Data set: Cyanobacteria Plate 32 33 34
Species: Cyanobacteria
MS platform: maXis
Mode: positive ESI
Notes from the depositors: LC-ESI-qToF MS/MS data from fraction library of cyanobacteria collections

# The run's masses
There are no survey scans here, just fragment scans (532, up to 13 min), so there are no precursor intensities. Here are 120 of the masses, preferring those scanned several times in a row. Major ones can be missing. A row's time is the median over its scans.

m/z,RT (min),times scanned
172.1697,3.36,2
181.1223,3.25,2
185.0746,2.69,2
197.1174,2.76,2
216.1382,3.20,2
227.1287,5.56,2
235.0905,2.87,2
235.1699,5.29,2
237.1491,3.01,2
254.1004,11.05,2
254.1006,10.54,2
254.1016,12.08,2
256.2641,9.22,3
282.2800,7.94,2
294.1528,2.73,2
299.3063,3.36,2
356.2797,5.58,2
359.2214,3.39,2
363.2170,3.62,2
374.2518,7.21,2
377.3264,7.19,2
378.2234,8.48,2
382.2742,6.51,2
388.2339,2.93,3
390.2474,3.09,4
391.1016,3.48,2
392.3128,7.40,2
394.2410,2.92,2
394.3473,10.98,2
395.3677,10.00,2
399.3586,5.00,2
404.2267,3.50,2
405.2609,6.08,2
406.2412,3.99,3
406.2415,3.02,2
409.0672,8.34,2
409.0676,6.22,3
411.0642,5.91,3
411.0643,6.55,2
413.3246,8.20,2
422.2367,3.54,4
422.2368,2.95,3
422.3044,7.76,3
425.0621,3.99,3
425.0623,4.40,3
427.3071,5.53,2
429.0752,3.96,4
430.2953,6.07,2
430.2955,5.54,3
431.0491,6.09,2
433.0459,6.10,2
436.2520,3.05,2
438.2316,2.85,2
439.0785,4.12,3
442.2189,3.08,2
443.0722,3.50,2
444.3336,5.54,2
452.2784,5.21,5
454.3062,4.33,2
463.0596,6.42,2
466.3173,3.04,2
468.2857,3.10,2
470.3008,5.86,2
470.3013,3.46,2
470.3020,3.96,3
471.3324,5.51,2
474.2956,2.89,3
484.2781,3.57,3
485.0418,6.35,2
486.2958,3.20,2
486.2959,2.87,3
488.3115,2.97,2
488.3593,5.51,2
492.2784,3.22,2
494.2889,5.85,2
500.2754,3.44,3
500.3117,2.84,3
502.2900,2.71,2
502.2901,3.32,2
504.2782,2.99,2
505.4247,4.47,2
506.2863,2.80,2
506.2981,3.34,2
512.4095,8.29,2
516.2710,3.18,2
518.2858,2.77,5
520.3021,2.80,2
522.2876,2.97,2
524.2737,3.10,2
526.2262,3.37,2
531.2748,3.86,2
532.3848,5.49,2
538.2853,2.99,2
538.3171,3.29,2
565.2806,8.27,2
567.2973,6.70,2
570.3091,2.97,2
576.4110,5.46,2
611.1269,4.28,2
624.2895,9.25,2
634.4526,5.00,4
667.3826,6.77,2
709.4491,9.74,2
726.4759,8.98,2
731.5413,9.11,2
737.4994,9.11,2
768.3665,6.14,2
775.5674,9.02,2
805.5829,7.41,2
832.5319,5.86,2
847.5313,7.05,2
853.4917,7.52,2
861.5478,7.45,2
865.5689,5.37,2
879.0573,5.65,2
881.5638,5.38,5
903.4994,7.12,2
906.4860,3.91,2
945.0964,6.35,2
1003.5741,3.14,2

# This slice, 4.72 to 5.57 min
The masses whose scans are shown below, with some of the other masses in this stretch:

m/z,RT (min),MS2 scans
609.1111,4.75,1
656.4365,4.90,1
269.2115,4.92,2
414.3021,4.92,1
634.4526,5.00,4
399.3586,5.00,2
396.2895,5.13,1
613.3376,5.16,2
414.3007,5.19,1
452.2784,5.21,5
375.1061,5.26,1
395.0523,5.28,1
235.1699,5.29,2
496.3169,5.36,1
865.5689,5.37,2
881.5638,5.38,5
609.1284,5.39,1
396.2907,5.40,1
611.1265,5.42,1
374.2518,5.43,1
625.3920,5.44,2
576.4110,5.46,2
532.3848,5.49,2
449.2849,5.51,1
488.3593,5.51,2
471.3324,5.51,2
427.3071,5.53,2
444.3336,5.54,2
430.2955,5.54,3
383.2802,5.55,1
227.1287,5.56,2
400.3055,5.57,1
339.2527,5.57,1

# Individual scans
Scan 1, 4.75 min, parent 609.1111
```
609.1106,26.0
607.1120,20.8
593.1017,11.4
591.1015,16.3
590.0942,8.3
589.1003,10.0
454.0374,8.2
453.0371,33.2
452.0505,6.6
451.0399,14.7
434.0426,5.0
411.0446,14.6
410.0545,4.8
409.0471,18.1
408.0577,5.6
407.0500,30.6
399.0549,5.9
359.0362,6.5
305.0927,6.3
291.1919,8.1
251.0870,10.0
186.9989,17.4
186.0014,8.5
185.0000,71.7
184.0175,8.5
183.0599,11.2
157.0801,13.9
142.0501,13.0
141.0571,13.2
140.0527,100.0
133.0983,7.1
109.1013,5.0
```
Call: Losses from the precursor: H2O to 591.1015. Low-mass fragments fit 142.0501 C6H8NO3+, 109.1013 C8H13+. Formula: undetermined. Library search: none.

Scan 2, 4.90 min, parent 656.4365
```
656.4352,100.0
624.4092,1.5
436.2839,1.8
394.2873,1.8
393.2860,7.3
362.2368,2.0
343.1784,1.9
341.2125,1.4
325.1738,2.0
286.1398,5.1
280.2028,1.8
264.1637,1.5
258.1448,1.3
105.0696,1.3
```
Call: Losses from the precursor: CH4O to 624.4092. Low-mass fragments fit 105.0696 C8H9+. Formula: undetermined. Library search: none.

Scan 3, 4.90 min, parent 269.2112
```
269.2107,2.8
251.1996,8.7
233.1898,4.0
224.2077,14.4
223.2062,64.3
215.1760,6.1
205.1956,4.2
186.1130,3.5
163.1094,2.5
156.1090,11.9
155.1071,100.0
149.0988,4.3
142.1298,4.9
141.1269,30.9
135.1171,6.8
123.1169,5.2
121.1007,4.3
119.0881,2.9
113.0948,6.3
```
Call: Composition C16H29O3+; not identified further. Confidence 0.95.
Peaks:
- 121.1007 C9H13+
- 123.1169 C9H15+
- 135.1171 C10H15+
- 141.1269 C9H17O+
- 155.1071 C9H15O2+
- 205.1956 C15H25+ (loss of CH2O2 + H2O)
- 223.2062 C15H27O+ (loss of CH2O2)
- 233.1898 C16H25O+ (loss of 2 H2O)
- 251.1996 C16H27O2+ (loss of H2O)
- 269.2107 C16H29O3+ (precursor)

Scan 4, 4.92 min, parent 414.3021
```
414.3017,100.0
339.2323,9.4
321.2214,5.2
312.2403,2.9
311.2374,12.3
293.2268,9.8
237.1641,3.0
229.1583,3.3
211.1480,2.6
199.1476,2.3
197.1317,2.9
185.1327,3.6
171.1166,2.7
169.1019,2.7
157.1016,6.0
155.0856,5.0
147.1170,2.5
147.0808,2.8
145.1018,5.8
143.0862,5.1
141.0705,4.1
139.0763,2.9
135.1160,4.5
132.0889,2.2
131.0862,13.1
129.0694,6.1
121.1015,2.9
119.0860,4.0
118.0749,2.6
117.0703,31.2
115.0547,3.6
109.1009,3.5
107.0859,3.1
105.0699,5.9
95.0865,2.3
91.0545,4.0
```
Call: Composition C26H40NO3+; not identified further. Confidence 0.97.
Peaks:
- 91.0545 C7H7+
- 95.0865 C7H11+
- 105.0699 C8H9+
- 107.0859 C8H11+
- 109.1009 C8H13+
- 115.0547 C9H7+
- 117.0703 C9H9+
- 119.0860 C9H11+
- 121.1015 C9H13+
- 129.0694 C10H9+
- 131.0862 C10H11+
- 135.1160 C10H15+
- 139.0763 C8H11O2+
- 141.0705 C11H9+
- 143.0862 C11H11+
- 145.1018 C11H13+
- 147.0808 C10H11O+
- 147.1170 C11H15+
- 155.0856 C12H11+
- 157.1016 C12H13+
- 169.1019 C13H13+
- 171.1166 C13H15+
- 185.1327 C14H17+
- 197.1317 C15H17+
- 199.1476 C15H19+
- 211.1480 C16H19+
- 229.1583 C16H21O+
- 237.1641 C18H21+
- 293.2268 C22H29+
- 311.2374 C22H31O+
- 321.2214 C23H29O+
- 339.2323 C23H31O2+ (loss of C3H9NO)
- 414.3017 C26H40NO3+ (precursor)

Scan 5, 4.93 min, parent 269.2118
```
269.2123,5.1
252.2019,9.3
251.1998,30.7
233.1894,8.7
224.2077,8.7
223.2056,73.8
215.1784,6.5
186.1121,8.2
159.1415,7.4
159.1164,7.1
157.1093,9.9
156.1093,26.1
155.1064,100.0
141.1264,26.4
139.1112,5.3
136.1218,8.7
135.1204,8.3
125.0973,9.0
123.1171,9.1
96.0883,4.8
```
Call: Composition C16H29O3+; not identified further. Confidence 0.95.
Peaks:
- 123.1171 C9H15+
- 139.1112 C9H15O+
- 141.1264 C9H17O+
- 155.1064 C9H15O2+
- 215.1784 C16H23+ (loss of 3 H2O)
- 223.2056 C15H27O+ (loss of CH2O2)
- 233.1894 C16H25O+ (loss of 2 H2O)
- 251.1998 C16H27O2+ (loss of H2O)
- 269.2123 C16H29O3+ (precursor)

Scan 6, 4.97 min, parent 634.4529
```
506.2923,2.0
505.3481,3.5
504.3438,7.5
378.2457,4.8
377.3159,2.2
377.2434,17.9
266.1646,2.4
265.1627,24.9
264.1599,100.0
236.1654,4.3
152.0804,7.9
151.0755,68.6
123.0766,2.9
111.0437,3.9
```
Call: Formula: undetermined. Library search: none.

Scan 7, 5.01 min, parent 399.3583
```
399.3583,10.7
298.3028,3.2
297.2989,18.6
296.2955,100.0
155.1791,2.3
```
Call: [M+H]+ of C23H46N2O3; probably pendecamaine, CCCCCCCCCCCCCCCC(=O)NCCC[N+](C)(C)CC(=O)[O-] or a near isomer. Confidence 0.80. Class: Carboxylic acids and derivatives.
Peaks:
- 296.2955 C19H38NO+
- 399.3583 C23H47N2O3+ (precursor)

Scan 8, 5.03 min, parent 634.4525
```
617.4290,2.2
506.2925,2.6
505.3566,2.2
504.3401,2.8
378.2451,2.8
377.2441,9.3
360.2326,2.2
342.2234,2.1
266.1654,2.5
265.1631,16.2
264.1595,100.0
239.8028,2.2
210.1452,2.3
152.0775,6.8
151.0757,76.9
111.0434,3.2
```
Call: Formula: undetermined. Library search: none.

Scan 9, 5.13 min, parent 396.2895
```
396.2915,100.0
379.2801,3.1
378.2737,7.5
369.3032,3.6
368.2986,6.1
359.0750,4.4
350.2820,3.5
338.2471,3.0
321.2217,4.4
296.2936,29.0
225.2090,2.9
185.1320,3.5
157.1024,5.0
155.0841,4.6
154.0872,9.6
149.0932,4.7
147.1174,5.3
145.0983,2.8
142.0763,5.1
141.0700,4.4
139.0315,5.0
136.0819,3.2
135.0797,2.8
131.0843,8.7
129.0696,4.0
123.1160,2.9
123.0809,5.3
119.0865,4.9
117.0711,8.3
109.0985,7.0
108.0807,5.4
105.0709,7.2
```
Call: Best ion formula, uncertain: C26H38NO2+. Another ion of the same compound would help confirm this.

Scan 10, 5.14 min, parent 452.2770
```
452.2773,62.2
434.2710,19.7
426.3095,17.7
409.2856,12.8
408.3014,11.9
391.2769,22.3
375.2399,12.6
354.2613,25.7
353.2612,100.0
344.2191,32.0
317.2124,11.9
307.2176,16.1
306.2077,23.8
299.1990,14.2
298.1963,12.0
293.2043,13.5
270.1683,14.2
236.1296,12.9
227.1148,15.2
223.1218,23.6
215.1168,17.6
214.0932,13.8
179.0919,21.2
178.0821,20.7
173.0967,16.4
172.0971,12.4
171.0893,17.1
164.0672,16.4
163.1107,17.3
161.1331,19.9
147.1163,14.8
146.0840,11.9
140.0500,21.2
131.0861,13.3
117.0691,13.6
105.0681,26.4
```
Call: Low-mass fragments fit 161.1331 C12H17+, 147.1163 C11H15+, 131.0861 C10H11+. Formula: undetermined. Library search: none.

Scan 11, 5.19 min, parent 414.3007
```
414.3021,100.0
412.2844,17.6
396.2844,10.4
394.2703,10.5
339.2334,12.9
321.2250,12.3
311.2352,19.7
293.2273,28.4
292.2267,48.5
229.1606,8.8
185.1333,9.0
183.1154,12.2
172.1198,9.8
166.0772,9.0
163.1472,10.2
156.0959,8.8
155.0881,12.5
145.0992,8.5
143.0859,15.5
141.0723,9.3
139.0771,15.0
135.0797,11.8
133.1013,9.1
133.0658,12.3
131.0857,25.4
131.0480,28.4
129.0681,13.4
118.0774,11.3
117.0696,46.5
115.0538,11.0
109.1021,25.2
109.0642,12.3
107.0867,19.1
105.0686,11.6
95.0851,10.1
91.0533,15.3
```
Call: Composition C26H40NO3+; not identified further. Confidence 0.91.
Structure candidates for C26H39NO3 [M+H]+, most likely first:
- CC12CCC(OCCCN)C=C1CCC1C2CCC2(C)C(c3ccoc3)CCC12O: 0.10
- not listed: 0.90
Peaks:
- 91.0533 C7H7+
- 95.0851 C7H11+
- 109.0642 C7H9O+
- 109.1021 C8H13+
- 115.0538 C9H7+
- 117.0696 C9H9+
- 118.0774 C9H10+•
- 131.0480 C9H7O+
- 131.0857 C10H11+
- 133.0658 C9H9O+
- 133.1013 C10H13+
- 135.0797 C9H11O+
- 143.0859 C11H11+
- 163.1472 C12H19+
- 166.0772 C13H10+•
- 185.1333 C14H17+
- 292.2267 C18H30NO2+
- 293.2273 C22H29+
- 311.2352 C22H31O+
- 339.2334 C23H31O2+ (loss of C3H9NO)
- 414.3021 C26H40NO3+ (precursor)

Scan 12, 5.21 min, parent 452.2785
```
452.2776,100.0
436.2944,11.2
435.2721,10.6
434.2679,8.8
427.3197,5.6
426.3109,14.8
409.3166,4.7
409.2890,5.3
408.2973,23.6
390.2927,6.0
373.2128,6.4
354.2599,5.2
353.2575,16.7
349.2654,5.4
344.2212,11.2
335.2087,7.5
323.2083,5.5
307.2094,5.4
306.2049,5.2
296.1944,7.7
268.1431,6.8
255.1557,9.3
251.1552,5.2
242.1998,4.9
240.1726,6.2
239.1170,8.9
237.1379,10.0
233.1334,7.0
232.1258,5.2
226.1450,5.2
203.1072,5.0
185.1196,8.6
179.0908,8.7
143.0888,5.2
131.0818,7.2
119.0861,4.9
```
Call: Losses from the precursor: H2O to 434.2679. Low-mass fragments fit 119.0861 C9H11+. Formula: undetermined. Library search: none.

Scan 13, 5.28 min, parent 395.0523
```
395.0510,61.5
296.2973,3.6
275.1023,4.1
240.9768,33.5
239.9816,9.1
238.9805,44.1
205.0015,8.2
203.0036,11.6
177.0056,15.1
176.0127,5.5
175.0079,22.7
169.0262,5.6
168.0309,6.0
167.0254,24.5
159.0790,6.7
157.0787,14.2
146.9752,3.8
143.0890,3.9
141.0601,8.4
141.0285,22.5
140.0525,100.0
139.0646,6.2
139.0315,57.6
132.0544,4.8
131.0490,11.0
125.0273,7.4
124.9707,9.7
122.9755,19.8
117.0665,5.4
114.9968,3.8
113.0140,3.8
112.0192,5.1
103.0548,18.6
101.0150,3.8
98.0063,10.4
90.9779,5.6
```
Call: Ion C16H22Cl3N2OS+, likely [M+H]+ of C16H21Cl3N2OS; structure open. Confidence 0.98. Class: Fatty Acyls.
Structure candidates for C16H21Cl3N2OS [M+H]+, most likely first:
- CC(C)C(NC(=O)C=CC=CCC(C)C(Cl)(Cl)Cl)c1nccs1: 0.49
- not listed: 0.51
Peaks:
- 98.0063 C4H4NS+
- 103.0548 C8H7+
- 122.9755 C4H5Cl2+
- 131.0490 C9H7O+
- 140.0525 C7H10NS+
- 167.0254 C9H8ClO+
- 395.0510 C16H22Cl3N2OS+ (precursor)

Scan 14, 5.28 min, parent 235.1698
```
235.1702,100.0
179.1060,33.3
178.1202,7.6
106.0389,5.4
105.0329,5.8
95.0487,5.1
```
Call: Ion C15H23O2+, likely [M+H]+ of C15H22O2; structure open. Confidence 0.91.
Peaks:
- 95.0487 C6H7O+
- 105.0329 C7H5O+
- 179.1060 C11H15O2+ (loss of C4H8)
- 235.1702 C15H23O2+ (precursor)

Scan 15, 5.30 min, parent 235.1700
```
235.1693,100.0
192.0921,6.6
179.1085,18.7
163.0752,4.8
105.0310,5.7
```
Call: Composition C15H23O2+; not identified further. This scan alone may not settle the call.

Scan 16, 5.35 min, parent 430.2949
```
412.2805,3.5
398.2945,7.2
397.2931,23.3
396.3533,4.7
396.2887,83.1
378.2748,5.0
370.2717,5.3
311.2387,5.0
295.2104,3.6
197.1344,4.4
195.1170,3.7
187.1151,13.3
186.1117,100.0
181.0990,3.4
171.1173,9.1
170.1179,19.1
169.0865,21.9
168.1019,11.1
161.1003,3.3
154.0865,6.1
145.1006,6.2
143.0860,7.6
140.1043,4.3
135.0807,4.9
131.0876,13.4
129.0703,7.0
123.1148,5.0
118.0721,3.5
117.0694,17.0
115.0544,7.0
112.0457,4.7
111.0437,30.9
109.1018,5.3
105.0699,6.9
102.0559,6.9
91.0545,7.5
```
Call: Best ion formula, uncertain: C26H40NO4+. Confidence 0.81.
Peaks:
- 91.0545 C7H7+
- 102.0559 C4H8NO2+
- 105.0699 C8H9+
- 109.1018 C8H13+
- 111.0437 C6H7O2+
- 115.0544 C9H7+
- 117.0694 C9H9+
- 129.0703 C10H9+
- 135.0807 C9H11O+
- 143.0860 C11H11+
- 145.1006 C11H13+
- 154.0865 C8H12NO2+
- 168.1019 C9H14NO2+
- 169.0865 C9H13O3+
- 170.1179 C9H16NO2+
- 171.1173 C13H15+
- 186.1117 C9H16NO3+
- 311.2387 C22H31O+
- 370.2717 C24H36NO2+ (loss of C2H4O2)

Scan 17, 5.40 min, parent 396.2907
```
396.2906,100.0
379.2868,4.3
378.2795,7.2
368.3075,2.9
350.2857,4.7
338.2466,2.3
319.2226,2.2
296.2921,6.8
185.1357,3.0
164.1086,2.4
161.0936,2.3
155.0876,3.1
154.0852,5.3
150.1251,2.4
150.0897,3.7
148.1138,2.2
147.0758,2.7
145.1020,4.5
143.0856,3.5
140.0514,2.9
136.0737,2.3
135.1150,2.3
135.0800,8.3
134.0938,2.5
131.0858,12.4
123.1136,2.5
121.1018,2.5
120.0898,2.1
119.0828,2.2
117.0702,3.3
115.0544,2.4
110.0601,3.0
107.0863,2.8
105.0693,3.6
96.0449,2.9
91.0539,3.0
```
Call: Formula only (level 4): ion C26H38NO2+; adduct uncertain.
Peaks:
- 91.0539 C7H7+
- 96.0449 C5H6NO+
- 105.0693 C8H9+
- 107.0863 C8H11+
- 110.0601 C6H8NO+
- 115.0544 C9H7+
- 117.0702 C9H9+
- 121.1018 C9H13+
- 131.0858 C10H11+
- 135.0800 C9H11O+
- 143.0856 C11H11+
- 145.1020 C11H13+
- 154.0852 C8H12NO2+
- 338.2466 C23H32NO+ (loss of C3H6O)
- 350.2857 C25H36N+ (loss of CH2O2)
- 378.2795 C26H36NO+ (loss of H2O)
- 379.2868 C26H37NO+•
- 396.2906 C26H38NO2+ (precursor)

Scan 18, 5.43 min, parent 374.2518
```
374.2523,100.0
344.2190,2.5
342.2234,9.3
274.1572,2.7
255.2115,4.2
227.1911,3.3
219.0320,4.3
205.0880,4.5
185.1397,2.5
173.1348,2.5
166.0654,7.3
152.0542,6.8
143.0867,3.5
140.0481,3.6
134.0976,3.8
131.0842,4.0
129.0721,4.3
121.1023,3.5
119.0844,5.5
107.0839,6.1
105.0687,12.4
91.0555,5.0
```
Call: Composition C23H36NOS+; not identified further. This scan alone may not settle the call.

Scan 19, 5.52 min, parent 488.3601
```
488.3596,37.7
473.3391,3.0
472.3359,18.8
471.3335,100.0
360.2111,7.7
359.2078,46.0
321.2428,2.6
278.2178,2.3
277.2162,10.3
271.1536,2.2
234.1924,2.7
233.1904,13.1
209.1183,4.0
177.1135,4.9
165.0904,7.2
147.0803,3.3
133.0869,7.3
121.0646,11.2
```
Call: [M+NH4]+ of C26H46O7, probably CC(C)(C)CC(C)(C)c1ccc(OCCOCCOCCOCCOCCOCCO)cc1. Confidence 0.77. Class: Benzene and substituted derivatives.
Structure candidates for C26H46O7 [M+NH4]+, most likely first:
- CC(C)(C)CC(C)(C)c1ccc(OCCOCCOCCOCCOCCOCCO)cc1: 0.77
- not listed: 0.23
Peaks:
- 121.0646 C8H9O+
- 165.0904 C10H13O2+
- 233.1904 C16H25O+ from *CCOc1ccc(C(C)(C)CC(C)(C)C)cc1
- 359.2078 C18H31O7+ from *c1ccc(OCCOCCOCCOCCOCCOCCO)cc1
- 471.3335 C26H47O7+ (loss of NH3)
- 488.3596 C26H50NO7+ (precursor)

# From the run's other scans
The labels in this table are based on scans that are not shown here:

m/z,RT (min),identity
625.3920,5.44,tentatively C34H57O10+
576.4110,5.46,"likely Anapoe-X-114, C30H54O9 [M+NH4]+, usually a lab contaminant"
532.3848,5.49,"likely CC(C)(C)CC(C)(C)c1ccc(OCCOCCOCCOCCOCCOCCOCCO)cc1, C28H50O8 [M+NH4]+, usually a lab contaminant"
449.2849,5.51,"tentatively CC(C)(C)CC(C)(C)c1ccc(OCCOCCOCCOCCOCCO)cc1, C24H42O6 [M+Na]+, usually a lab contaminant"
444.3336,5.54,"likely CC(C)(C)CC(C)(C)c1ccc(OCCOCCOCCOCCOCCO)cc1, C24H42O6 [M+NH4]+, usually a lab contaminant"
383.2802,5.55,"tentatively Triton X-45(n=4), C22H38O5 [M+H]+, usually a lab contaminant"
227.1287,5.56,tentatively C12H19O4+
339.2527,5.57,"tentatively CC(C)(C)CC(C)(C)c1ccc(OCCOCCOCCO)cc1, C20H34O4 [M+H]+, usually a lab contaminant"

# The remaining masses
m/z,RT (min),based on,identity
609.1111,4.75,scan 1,not assigned
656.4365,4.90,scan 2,not assigned
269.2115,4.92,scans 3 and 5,C16H29O3+
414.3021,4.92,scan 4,C26H40NO3+
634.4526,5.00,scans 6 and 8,not assigned
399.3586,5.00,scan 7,"likely pendecamaine or an isomer, C23H46N2O3 [M+H]+, usually a lab contaminant"
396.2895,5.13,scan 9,tentatively C26H38NO2+
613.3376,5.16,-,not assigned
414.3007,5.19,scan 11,C26H40NO3+
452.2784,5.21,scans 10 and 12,not assigned
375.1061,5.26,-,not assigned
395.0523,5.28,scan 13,probably C16H21Cl3N2OS [M+H]+
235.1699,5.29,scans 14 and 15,probably C15H22O2 [M+H]+
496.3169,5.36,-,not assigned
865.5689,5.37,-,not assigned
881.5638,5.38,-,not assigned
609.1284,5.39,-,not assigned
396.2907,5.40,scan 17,C26H38NO2+
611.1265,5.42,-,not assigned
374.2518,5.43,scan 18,probably C23H36NOS+
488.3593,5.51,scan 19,"likely CC(C)(C)CC(C)(C)c1ccc(OCCOCCOCCOCCOCCOCCO)cc1, C26H46O7 [M+NH4]+, usually a lab contaminant"
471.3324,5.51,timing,"probably [M+H]+ of the molecule that gives 488.3593 (C26H46O7), usually a lab contaminant"
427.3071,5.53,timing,"probably [M+H]+ of the molecule that gives 444.3336 (likely CC(C)(C)CC(C)(C)c1ccc(OCCOCCOCCOCCOCCO)cc1), usually a lab contaminant"
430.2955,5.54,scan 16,tentatively C26H40NO4+
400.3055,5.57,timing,"probably [M+NH4]+ of the molecule that gives 383.2802 (tentatively Triton X-45(n=4)), usually a lab contaminant"

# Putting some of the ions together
- At 5.51 min, 2 masses probably come from one molecule, likely CC(C)(C)CC(C)(C)c1ccc(OCCOCCOCCOCCOCCOCCO)cc1 (C26H46O7), usually a lab contaminant: 488.3593 [M+NH4]+ and 471.3324 [M+H]+.
- At 5.54 min, 2 masses probably come from one molecule, likely CC(C)(C)CC(C)(C)c1ccc(OCCOCCOCCOCCOCCO)cc1 (C24H42O6), usually a lab contaminant: 444.3336 [M+NH4]+ and 427.3071 [M+H]+.
- At 5.55 min, 2 masses probably come from one molecule, tentatively Triton X-45(n=4) (C22H38O5), usually a lab contaminant: 383.2802 [M+H]+ and 400.3055 [M+NH4]+.